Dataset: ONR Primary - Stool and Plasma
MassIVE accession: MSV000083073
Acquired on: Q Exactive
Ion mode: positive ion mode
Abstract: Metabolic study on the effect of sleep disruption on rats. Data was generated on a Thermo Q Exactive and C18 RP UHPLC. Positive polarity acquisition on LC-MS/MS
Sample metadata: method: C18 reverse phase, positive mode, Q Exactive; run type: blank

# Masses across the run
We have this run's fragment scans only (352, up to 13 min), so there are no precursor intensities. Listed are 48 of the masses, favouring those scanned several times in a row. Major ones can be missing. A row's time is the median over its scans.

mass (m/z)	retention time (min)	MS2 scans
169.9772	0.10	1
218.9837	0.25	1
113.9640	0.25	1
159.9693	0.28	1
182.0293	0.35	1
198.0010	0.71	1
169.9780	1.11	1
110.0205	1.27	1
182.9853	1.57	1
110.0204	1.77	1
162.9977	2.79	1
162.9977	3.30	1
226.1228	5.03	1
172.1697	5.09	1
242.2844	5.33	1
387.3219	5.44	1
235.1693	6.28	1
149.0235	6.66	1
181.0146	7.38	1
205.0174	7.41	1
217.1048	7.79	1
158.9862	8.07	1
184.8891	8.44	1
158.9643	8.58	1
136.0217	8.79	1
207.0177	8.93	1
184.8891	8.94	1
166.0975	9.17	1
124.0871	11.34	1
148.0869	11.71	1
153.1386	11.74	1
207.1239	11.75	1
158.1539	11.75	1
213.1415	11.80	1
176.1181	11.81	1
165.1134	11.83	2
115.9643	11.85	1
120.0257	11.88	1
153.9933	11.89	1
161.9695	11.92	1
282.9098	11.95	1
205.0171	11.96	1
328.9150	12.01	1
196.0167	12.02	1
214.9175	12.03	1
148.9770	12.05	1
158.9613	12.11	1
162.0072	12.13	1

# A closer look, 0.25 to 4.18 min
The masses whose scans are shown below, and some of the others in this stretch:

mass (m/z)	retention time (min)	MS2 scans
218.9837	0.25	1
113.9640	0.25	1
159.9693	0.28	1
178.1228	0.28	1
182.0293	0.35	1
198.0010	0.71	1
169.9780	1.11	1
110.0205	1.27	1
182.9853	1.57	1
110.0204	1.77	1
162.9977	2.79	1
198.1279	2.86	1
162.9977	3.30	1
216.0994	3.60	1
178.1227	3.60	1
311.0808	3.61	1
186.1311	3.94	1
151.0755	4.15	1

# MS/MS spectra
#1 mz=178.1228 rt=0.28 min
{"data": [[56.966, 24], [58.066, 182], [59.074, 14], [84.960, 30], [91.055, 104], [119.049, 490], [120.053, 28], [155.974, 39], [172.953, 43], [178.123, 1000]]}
The ion is C11H16NO+. (p = 1.00).
Chance of each structure for C11H16NO [M]+: (3-formylphenyl)methyl-trimethylazanium, C[N+](C)(C)Cc1cccc(C=O)c1: 0.34; (2-formylphenyl)methyl-trimethylazanium, C[N+](C)(C)Cc1ccccc1C=O: 0.27; trimethyl(phenacyl)azanium, C[N+](C)(C)CC(=O)c1ccccc1: 0.16; (4-formylphenyl)methyl-trimethylazanium, C[N+](C)(C)Cc1ccc(C=O)cc1: 0.04; not listed: 0.19
Peak formulas, by exact mass: m/z 178.123 precursor; m/z 119.049 C8H7O+ loss of C3H9N; m/z 91.055 C7H7+ loss of C4H9NO; m/z 58.066 C3H8N+ loss of C8H8O

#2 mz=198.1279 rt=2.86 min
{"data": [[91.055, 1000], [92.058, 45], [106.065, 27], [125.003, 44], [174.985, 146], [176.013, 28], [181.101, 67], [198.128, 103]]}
The ion is C14H16N+. (p = 1.00). Class: Benzene and substituted derivatives.
Peak formulas, by exact mass: m/z 198.128 precursor; m/z 181.101 C14H13+ loss of NH3; m/z 91.055 C7H7+ loss of C7H9N

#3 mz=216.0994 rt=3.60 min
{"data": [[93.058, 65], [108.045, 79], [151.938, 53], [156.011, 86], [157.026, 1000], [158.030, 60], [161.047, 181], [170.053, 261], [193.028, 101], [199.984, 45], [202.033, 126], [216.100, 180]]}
The ion is C11H15NNaO2+. This ion alone may not settle the call. (p = 0.98).
Peak formulas, by exact mass: m/z 216.100 precursor; m/z 157.026 C8H6NaO2+ loss of C3H9N; m/z 108.045 C6H6NO+ loss of C5H9NaO

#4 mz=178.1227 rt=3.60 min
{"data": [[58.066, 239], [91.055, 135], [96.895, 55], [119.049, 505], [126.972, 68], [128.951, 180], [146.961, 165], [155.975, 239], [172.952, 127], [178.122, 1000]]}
The ion is C11H16NO+. (p = 1.00).
Chance of each structure for C11H16NO [M]+: (2-formylphenyl)methyl-trimethylazanium, C[N+](C)(C)Cc1ccccc1C=O: 0.28; trimethyl(phenacyl)azanium, C[N+](C)(C)CC(=O)c1ccccc1: 0.17; (3-formylphenyl)methyl-trimethylazanium, C[N+](C)(C)Cc1cccc(C=O)c1: 0.11; (4-formylphenyl)methyl-trimethylazanium, C[N+](C)(C)Cc1ccc(C=O)cc1: 0.07; not listed: 0.37
Peak formulas, by exact mass: m/z 178.122 precursor; m/z 119.049 C8H7O+ loss of C3H9N; m/z 91.055 C7H7+ loss of C4H9NO; m/z 58.066 C3H8N+ loss of C8H8O

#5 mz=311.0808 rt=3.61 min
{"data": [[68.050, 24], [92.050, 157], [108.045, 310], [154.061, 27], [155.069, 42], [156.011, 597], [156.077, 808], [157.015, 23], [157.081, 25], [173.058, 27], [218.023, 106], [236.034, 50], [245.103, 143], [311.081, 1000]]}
Sulfadimethoxine, C12H14N4O4S, [M+H]+, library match (level 2). SMILES n1c(OC)cc(NS(=O)(=O)c2ccc(N)cc2)nc1OC Could also be Sulfadoxine (COc1ncnc(NS(=O)(=O)c2ccc(N)cc2)c1OC).
Peak formulas, by exact mass: m/z 311.081 precursor; m/z 245.103 C12H13N4O2+ loss of H2O2S; m/z 218.023 C6H8N3O4S+ loss of C6H7N; m/z 156.077 C6H10N3O2+ loss of C6H5NO2S; m/z 156.011 C6H6NO2S+ loss of C6H9N3O2; m/z 154.061 C6H8N3O2+ loss of C6H7NO2S; m/z 108.045 C6H6NO+; m/z 92.050 C6H6N+

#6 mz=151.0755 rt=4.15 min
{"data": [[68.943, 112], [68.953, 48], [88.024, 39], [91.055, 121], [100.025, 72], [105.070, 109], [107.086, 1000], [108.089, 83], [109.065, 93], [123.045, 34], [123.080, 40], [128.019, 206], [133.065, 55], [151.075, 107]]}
Likely formula C9H10O2 ([M+H]+, ion C9H11O2+). (p = 0.94). Class: Benzene and substituted derivatives.
Chance of each structure for C9H10O2 [M+H]+: 3,4-Dimethylbenzoic acid, Cc1ccc(C(=O)O)cc1C: 0.22; Hydrocinnamic acid, O=C(O)CCc1ccccc1: 0.09; 3,5-dimethylbenzoic acid, Cc1cc(C)cc(C(=O)O)c1: 0.08; 2,3-dimethylbenzoic acid, Cc1cccc(C(=O)O)c1C: 0.07; 2,4-dimethylbenzoic acid, Cc1ccc(C(=O)O)c(C)c1: 0.05; not listed: 0.49
Peak formulas, by exact mass: m/z 151.075 precursor; m/z 133.065 C9H9O+ loss of H2O; m/z 109.065 C7H9O+ loss of C2H2O; m/z 107.086 C8H11+ loss of CO2; m/z 105.070 C8H9+ loss of CH2O2; m/z 91.055 C7H7+ loss of C2H4O2

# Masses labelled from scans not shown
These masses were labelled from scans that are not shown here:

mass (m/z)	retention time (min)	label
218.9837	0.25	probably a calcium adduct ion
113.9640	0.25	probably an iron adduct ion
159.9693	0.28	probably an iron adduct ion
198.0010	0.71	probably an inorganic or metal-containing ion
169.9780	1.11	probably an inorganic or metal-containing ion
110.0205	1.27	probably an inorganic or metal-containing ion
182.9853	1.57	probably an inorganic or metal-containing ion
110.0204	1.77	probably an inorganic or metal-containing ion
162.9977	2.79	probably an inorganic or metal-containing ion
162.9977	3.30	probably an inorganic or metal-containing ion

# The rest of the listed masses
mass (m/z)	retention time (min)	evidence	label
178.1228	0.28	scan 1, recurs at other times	C11H16NO+ (perhaps background, or a peak's tail)
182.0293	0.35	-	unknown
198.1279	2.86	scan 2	C14H16N+
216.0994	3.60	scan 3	probably C11H15NNaO2+
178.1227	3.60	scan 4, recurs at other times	C11H16NO+ (perhaps background, or a peak's tail)
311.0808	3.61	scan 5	putatively Sulfadimethoxine or an isomer, C12H14N4O4S [M+H]+, often an added standard
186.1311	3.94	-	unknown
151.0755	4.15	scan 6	probably C9H10O2 [M+H]+